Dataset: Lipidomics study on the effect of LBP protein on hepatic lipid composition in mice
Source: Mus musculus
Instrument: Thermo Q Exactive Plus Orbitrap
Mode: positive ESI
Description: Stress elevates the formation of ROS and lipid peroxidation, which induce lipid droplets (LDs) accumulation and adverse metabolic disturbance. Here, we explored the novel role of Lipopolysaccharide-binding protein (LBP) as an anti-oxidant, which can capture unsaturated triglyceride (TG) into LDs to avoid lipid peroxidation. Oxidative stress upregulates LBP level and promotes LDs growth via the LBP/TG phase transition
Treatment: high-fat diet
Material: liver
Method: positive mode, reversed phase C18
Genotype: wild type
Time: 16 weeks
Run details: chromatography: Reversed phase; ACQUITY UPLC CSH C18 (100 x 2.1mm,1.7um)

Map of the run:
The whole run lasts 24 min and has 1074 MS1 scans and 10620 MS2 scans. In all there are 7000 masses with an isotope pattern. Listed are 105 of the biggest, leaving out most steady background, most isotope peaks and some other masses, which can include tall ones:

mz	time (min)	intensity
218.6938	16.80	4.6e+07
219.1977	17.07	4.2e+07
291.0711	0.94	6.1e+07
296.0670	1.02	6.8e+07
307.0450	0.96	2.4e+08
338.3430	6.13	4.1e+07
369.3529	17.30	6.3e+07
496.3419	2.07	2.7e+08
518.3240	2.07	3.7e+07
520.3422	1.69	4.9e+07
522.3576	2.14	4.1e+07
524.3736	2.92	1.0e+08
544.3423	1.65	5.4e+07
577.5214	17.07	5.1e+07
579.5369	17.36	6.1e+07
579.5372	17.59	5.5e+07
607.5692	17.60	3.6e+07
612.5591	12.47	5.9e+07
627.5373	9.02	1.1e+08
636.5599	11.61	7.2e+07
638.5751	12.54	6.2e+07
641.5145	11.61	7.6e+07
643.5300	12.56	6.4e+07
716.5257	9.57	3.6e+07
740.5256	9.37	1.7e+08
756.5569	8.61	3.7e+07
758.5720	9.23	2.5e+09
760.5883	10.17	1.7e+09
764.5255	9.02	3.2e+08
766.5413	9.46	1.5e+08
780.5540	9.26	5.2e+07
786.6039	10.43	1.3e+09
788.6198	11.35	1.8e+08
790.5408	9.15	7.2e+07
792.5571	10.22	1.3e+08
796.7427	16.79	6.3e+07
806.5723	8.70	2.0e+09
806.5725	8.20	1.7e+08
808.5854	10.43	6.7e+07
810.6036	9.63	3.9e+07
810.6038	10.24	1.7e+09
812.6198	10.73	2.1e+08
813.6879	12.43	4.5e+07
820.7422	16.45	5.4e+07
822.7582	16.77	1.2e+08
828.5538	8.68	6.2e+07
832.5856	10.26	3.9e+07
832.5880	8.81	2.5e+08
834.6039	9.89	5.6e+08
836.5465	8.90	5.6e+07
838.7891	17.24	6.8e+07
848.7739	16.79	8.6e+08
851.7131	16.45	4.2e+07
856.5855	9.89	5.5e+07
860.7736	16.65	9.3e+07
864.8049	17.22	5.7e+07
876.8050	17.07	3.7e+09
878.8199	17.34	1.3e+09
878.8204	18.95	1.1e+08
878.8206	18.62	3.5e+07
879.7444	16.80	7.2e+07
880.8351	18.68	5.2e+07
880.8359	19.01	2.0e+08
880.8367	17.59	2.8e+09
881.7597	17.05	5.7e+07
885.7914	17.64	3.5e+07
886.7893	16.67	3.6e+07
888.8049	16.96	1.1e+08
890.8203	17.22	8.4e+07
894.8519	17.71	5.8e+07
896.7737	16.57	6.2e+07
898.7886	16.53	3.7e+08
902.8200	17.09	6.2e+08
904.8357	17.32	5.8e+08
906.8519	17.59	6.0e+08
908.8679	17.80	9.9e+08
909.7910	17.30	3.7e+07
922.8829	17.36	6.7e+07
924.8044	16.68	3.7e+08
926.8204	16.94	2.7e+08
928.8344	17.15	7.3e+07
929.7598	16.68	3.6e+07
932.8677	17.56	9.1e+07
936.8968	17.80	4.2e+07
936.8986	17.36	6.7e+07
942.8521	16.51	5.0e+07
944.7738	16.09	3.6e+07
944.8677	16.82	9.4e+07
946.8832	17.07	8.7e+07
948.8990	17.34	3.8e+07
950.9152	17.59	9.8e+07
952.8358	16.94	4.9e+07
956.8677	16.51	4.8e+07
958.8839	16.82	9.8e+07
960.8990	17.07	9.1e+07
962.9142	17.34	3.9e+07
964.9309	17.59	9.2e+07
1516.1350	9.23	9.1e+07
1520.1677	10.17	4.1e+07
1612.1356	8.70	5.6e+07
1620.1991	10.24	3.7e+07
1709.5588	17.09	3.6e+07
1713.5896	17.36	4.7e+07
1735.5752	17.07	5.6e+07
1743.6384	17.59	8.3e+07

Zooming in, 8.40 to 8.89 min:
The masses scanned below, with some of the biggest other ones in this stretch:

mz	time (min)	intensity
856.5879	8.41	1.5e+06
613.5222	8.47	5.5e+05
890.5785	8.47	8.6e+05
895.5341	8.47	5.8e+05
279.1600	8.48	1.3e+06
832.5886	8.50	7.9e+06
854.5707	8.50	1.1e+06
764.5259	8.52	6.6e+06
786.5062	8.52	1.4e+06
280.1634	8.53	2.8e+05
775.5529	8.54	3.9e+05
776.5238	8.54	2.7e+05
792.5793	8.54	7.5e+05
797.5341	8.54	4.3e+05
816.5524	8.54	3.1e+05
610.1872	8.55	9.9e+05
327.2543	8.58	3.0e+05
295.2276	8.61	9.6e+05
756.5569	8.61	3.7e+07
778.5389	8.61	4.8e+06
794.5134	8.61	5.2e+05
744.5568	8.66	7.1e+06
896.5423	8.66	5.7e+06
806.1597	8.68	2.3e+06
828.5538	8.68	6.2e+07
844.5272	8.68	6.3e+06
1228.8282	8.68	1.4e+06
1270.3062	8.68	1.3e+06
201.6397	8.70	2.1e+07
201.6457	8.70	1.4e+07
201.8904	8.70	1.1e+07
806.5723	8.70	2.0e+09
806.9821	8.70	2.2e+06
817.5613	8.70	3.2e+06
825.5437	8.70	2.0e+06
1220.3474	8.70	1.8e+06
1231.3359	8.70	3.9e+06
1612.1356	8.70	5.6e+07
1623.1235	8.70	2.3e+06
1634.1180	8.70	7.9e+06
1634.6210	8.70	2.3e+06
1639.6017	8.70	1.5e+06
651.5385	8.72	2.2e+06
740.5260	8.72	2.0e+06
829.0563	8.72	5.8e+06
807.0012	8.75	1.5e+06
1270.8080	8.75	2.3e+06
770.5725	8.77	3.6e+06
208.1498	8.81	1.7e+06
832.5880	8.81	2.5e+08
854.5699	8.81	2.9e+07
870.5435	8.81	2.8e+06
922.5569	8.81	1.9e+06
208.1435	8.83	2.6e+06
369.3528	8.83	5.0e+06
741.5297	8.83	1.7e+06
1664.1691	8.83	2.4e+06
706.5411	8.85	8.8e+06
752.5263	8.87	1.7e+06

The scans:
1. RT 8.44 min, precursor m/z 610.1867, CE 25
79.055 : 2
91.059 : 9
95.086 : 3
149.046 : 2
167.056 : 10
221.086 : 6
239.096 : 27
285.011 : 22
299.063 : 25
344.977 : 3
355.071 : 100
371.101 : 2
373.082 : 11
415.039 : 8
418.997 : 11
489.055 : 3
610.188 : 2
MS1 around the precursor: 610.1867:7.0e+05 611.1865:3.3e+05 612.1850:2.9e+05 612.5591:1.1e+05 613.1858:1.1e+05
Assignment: Likely siloxane background ion.

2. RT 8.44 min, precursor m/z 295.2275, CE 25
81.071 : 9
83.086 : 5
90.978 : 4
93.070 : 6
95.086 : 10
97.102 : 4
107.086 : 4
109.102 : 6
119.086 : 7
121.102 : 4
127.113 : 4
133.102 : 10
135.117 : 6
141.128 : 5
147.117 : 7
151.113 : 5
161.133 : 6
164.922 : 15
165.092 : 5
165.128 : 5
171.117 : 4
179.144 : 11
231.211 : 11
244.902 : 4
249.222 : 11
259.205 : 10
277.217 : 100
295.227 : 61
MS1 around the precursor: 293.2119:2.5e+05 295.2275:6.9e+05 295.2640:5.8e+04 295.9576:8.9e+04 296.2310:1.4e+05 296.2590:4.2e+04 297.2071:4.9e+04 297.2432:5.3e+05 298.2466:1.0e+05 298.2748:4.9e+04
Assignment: Precursor loses H2O to 277.217, CH2O2 + H2O to 231.211. By mass alone: 151.113 C10H15O+, 133.102 C10H13+, 119.086 C9H11+, 109.102 C8H13+, 95.086 C7H11+, 93.070 C7H9+, 81.071 C6H9+.

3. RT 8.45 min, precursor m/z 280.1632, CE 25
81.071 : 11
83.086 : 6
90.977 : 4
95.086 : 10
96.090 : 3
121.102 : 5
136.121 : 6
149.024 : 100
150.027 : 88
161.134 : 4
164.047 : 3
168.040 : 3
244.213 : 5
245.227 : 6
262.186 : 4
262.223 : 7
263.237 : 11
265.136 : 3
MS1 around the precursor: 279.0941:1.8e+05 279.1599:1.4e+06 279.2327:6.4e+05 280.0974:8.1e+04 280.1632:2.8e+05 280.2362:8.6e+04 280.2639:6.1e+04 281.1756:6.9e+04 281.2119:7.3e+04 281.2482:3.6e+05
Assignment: Tentatively Butyl isobutyl phthalate, CCCCOC(=O)c1ccccc1C(=O)OCC(C)C or a related isomer (C16H22O4, [M+H]+). Likely class: Benzene and substituted derivatives. What was isolated is the M+1 isotope of that ion.

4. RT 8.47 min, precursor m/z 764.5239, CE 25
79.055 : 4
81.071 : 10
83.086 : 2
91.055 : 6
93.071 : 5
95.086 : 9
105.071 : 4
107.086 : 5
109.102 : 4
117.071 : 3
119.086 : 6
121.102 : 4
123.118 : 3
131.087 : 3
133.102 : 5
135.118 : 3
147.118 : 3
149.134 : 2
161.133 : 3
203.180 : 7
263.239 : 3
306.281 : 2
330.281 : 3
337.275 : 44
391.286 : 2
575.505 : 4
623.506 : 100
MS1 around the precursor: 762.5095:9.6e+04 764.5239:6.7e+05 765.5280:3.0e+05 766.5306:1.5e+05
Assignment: Level 3: PE 38:6 | C43H74NO8P | [M+H]+. Only the total of carbons and double bonds is known.
Peaks:
  79.055 C6H7+
  81.071 C6H9+
  91.055 C7H7+
  93.071 C7H9+
  95.086 C7H11+
  105.071 C8H9+
  107.086 C8H11+
  109.102 C8H13+
  119.086 C9H11+
  121.102 C9H13+
  133.102 C10H13+
  203.180 C15H23+

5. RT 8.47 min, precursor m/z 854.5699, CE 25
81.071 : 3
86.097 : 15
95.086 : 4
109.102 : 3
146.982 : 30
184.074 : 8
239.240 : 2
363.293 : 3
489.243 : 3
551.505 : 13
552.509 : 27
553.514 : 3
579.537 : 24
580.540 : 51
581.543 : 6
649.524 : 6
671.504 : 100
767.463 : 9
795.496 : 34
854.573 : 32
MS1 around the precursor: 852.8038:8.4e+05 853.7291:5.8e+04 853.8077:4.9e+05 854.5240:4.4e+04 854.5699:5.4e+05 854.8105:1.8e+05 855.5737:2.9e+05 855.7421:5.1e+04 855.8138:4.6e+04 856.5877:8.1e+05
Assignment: Tentative composition C48H82NNaO8P+.
Peaks:
  86.097 C5H12N+
  95.086 C7H11+
  146.982 C2H5NaO4P+
  551.505 C33H68NaO4+
  579.537 C35H72NaO4+
  671.504 C36H73NaO7P+
  854.573 precursor

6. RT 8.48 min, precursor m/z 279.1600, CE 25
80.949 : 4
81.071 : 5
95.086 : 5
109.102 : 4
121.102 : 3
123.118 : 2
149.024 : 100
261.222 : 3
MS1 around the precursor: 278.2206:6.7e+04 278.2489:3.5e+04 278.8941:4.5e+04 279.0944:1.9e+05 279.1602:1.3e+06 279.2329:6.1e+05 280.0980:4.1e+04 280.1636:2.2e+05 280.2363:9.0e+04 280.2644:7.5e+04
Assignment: C16H23O4+; most likely C16H22O4 as [M+H]+. No structure assigned.
Peaks:
  81.071 C6H9+
  95.086 C7H11+
  109.102 C8H13+
  149.024 C8H5O3+

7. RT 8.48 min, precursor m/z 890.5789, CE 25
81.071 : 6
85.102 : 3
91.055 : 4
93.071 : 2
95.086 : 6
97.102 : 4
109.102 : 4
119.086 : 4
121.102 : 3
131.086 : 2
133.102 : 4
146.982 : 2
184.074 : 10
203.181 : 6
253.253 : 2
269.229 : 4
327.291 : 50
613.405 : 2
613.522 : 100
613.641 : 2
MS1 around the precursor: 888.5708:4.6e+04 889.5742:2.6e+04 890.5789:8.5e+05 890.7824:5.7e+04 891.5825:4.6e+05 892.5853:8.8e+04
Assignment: Composition C46H85NO13P+; not identified further.

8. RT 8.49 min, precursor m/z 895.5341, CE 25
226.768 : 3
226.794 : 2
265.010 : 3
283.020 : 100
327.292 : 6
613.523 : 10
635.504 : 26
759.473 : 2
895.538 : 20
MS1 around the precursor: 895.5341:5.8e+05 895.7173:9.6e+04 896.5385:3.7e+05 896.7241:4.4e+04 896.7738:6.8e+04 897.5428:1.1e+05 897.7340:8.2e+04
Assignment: Composition C46H81NaO13P+; not identified further.

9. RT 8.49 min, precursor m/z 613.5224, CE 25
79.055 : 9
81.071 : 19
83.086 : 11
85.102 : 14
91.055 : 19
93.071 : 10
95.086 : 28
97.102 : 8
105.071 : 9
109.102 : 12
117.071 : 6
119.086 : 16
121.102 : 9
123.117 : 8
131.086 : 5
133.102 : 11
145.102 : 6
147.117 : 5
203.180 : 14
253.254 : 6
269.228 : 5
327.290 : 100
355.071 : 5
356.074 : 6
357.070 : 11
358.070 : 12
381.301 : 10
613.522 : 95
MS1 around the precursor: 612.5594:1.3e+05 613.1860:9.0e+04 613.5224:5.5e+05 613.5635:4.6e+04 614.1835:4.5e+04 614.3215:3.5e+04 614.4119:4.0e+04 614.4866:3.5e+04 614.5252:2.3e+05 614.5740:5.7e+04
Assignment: Elutes with scan 8, whose fragments include this mass, so it may be a piece formed before the scan. Without that clue: Composition C40H69O4+; not identified further.
Peaks:
  79.055 C6H7+
  81.071 C6H9+
  83.086 C6H11+
  85.102 C6H13+
  91.055 C7H7+
  93.071 C7H9+
  95.086 C7H11+
  97.102 C7H13+
  105.071 C8H9+
  109.102 C8H13+
  117.071 C9H9+
  119.086 C9H11+
  121.102 C9H13+
  123.117 C9H15+
  131.086 C10H11+
  133.102 C10H13+
  145.102 C11H13+
  147.117 C11H15+
  203.180 C15H23+
  253.254 C17H33O+
  269.228 C20H29+
  613.522 precursor

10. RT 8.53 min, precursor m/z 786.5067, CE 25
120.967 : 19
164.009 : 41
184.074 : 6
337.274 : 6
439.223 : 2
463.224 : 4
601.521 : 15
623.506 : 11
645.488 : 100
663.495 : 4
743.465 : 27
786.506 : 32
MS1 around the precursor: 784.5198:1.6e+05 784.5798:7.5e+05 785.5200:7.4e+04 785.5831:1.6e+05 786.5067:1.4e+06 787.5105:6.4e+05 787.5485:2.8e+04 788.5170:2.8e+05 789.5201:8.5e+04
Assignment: Appears at about the same time as scan 4, and together they fit one molecule, C43H74NO8P, as [M+H]+ there and [M+Na]+ here. The ion is then C43H74NNaO8P+.

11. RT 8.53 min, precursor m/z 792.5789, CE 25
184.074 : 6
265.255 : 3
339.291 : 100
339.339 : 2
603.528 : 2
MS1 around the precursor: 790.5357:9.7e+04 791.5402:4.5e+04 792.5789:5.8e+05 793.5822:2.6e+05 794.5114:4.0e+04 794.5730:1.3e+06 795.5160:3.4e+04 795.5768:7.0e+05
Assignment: Composition C42H83NO10P+; not identified further.

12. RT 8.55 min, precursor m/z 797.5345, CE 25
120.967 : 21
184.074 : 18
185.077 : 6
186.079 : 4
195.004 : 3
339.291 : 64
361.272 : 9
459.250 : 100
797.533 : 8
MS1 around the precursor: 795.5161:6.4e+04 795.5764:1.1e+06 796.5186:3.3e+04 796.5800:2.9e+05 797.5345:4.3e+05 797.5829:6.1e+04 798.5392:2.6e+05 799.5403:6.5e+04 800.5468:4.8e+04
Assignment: Elutes with scan 11, and together they fit one molecule, C42H79O10P, as [M+NH4]+ there and [M+Na]+ here. That would make the ion C42H79NaO10P+.

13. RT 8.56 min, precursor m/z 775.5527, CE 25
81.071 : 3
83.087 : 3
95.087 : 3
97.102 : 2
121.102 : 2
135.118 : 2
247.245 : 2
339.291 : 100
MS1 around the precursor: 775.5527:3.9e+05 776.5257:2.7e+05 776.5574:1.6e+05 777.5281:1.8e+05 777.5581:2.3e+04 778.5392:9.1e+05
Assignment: Comes out with scan 11, and together they fit one molecule, C42H79O10P, as [M+NH4]+ there and [M+H]+ here. The ion is then C42H80O10P+.

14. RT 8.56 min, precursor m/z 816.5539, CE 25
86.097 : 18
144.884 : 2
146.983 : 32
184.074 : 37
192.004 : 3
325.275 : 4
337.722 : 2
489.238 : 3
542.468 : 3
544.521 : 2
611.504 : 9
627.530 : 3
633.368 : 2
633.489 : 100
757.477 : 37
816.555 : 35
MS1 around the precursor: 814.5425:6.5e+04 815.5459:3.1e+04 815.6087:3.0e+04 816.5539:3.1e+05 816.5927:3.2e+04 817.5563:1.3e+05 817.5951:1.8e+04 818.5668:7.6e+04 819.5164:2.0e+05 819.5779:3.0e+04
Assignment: C45H80NNaO8P+; most likely C45H80NO8P as [M+Na]+. No structure assigned. Likely class: Glycerophospholipids.
Peaks:
  86.097 C5H12N+
  146.983 C2H5NaO4P+
  325.275 C18H38NaO3+
  816.555 precursor

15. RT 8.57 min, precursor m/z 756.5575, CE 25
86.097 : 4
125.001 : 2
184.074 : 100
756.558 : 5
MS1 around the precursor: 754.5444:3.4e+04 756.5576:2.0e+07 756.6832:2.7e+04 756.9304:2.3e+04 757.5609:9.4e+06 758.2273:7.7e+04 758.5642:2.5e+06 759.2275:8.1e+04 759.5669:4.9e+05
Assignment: C42H79NO8P+; most likely C42H78NO8P as [M+H]+. No structure assigned.
Peaks:
  86.097 C5H12N+
  184.074 C5H15NO4P+
  756.558 precursor

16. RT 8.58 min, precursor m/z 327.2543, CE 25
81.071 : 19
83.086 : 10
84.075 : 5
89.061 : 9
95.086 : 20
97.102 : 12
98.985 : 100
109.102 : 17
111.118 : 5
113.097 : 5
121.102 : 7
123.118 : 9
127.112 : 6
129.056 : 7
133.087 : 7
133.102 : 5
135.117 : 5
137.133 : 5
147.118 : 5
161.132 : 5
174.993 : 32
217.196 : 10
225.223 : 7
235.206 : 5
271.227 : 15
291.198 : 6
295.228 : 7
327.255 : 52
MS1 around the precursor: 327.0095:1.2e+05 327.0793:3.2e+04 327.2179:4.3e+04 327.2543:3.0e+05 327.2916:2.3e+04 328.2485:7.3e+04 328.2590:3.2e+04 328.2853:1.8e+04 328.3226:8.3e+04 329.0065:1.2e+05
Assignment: Composition C19H35O4+; not identified further. This scan alone may not settle the call.

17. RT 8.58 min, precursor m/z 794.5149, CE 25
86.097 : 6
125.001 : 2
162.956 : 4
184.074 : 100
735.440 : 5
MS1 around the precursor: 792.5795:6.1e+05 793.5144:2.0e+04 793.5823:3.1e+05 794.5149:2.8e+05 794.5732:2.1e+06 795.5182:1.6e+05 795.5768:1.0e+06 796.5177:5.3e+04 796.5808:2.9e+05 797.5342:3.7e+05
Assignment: Appears at about the same time as scan 15, and together they fit one molecule, C42H78NO8P, as [M+H]+ there and [M+K]+ here. Likely the lipid PC 34:3 (C42H78NO8P, [M+K]+). This ion alone may not settle the call. The spectrum may be mixed.
Peaks:
  86.097 C5H12N+
  735.440 C39H69KO8P+

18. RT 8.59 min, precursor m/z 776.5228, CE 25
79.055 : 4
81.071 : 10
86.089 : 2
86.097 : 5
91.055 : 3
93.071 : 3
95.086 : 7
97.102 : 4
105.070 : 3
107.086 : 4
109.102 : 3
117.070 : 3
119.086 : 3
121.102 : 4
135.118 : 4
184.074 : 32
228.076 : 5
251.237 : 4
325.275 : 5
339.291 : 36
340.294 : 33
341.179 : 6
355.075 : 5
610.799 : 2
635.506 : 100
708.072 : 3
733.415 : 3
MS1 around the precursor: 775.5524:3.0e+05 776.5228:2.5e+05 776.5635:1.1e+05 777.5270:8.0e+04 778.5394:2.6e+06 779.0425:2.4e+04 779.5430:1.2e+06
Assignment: Composition C44H75NO8P+; not identified further.

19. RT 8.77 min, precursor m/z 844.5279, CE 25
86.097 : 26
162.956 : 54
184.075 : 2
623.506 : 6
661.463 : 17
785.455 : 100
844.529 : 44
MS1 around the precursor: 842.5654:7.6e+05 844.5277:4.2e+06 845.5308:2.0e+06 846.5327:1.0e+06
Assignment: Composition C46H80KNO8P+; not identified further. This ion alone may not settle the call.

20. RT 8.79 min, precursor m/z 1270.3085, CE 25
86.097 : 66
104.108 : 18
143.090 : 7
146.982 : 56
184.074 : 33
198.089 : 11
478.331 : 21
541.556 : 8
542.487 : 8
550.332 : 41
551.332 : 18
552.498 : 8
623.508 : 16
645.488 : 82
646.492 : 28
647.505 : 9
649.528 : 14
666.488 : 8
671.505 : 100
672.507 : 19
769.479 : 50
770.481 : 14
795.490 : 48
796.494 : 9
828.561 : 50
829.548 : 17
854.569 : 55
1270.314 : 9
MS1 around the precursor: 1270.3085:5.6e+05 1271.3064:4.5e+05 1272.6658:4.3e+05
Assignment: By mass alone: 104.108 C5H14NO+, 86.097 C5H12N+. Possible markers: 104.108 (choline).

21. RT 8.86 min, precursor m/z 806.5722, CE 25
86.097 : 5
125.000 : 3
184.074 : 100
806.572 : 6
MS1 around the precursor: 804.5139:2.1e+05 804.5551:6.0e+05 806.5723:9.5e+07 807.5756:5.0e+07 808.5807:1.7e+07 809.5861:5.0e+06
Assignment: Comes out with scan 19, and together they fit one molecule, C46H80NO8P, as [M+K]+ there and [M+H]+ here. [M+H]+ of PC 38:6, C46H80NO8P.
Peaks:
  86.097 C5H12N+
  184.074 C5H15NO4P+
  806.572 precursor

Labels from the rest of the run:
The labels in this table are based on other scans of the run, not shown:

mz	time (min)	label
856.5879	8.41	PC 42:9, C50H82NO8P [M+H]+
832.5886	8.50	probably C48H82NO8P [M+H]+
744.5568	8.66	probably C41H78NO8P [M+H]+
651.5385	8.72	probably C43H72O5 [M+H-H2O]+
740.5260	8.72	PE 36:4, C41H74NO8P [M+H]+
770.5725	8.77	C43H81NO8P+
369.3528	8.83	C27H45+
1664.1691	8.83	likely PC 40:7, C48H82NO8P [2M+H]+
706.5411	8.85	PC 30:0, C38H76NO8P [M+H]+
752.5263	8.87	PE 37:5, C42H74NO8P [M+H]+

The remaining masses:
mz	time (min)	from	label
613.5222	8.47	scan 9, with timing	C40H69O4+, probably an in-source fragment of the molecule that gives 895.5341 (C46H81NaO13P+)
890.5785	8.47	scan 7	probably C46H85NO13P+
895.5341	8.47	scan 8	probably C46H81NaO13P+
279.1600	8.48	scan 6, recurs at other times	probably C16H22O4 [M+H]+ (perhaps background, or a peak's tail)
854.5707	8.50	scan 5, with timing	probably [M+Na]+ of the molecule that gives 832.5886 (C48H82NO8P)
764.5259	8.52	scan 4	PE 38:6, C43H74NO8P [M+H]+
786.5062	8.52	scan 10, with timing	probably [M+Na]+ of the molecule that gives 764.5259 (PE 38:6)
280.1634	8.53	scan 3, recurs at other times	perhaps an isotope peak of C16H23O4+ (perhaps background, or a peak's tail)
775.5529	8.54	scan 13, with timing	probably [M+H]+ of the molecule that gives 792.5793 (C42H79O10P)
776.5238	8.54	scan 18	probably C44H75NO8P+
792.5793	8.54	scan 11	probably C42H83NO10P+, which with 775.5529 and 797.5341 fits [M+NH4]+ of C42H79O10P
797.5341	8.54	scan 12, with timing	probably [M+Na]+ of the molecule that gives 792.5793 (C42H79O10P)
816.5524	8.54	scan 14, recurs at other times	probably C45H80NO8P [M+Na]+ (perhaps background, or a peak's tail)
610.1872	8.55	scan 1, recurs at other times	probably a siloxane background ion (perhaps background, or a peak's tail)
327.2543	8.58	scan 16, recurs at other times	probably C19H35O4+ (perhaps background, or a peak's tail)
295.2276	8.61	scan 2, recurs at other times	unlabelled (perhaps background, or a peak's tail)
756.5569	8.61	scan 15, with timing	probably [M+H]+ of the molecule that gives 794.5134 (likely PC 34:3)
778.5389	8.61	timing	probably [M+Na]+ of the molecule that gives 794.5134 (likely PC 34:3)
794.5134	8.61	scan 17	likely PC 34:3, C42H78NO8P [M+K]+ (the spectrum may be mixed)
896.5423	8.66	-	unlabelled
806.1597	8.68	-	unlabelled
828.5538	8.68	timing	probably [M+Na]+ of the molecule that gives 806.5723 (PC 38:6)
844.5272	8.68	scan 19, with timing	probably [M+K]+ of the molecule that gives 806.5723 (PC 38:6)
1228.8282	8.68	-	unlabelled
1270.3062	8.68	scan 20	unlabelled
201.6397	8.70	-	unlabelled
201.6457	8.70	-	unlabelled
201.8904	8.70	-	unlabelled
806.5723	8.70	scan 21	PC 38:6, C46H80NO8P [M+H]+
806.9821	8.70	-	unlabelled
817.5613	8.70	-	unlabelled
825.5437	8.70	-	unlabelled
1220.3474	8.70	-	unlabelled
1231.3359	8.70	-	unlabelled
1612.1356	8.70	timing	probably [2M+H]+ of the molecule that gives 806.5723 (PC 38:6)
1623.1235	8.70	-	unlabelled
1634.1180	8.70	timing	probably [2M+Na]+ of the molecule that gives 806.5723 (PC 38:6)
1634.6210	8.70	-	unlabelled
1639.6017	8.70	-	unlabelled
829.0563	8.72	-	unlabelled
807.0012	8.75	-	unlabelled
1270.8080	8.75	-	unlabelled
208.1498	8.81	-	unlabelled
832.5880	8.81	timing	probably [M+H]+ of the molecule that gives 1664.1691 (likely PC 40:7)
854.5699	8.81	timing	probably [M+Na]+ of the molecule that gives 1664.1691 (likely PC 40:7)
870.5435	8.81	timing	probably [M+K]+ of the molecule that gives 1664.1691 (likely PC 40:7)
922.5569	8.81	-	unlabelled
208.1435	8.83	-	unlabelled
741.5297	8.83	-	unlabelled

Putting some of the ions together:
- At 8.50 min, 2 masses probably come from one molecule, C48H82NO8P: 832.5886 [M+H]+ and 854.5707 [M+Na]+.
- At 8.52 min, 2 masses probably come from one molecule, PE 38:6 (C43H74NO8P): 764.5259 [M+H]+ and 786.5062 [M+Na]+.
- At 8.54 min, 3 masses probably come from one molecule, C42H79O10P: 792.5793 [M+NH4]+, 775.5529 [M+H]+ and 797.5341 [M+Na]+.
- At 8.61 min, 3 masses probably come from one molecule, likely PC 34:3 (C42H78NO8P): 794.5134 [M+K]+, 756.5569 [M+H]+ and 778.5389 [M+Na]+.
- At 8.70 min, 5 masses probably come from one molecule, PC 38:6 (C46H80NO8P): 806.5723 [M+H]+, 828.5538 [M+Na]+, 844.5272 [M+K]+, 1612.1356 [2M+H]+ and 1634.1180 [2M+Na]+.
- At 8.83 min, 4 masses probably come from one molecule, likely PC 40:7 (C48H82NO8P): 1664.1691 [2M+H]+, 832.5880 [M+H]+, 854.5699 [M+Na]+ and 870.5435 [M+K]+.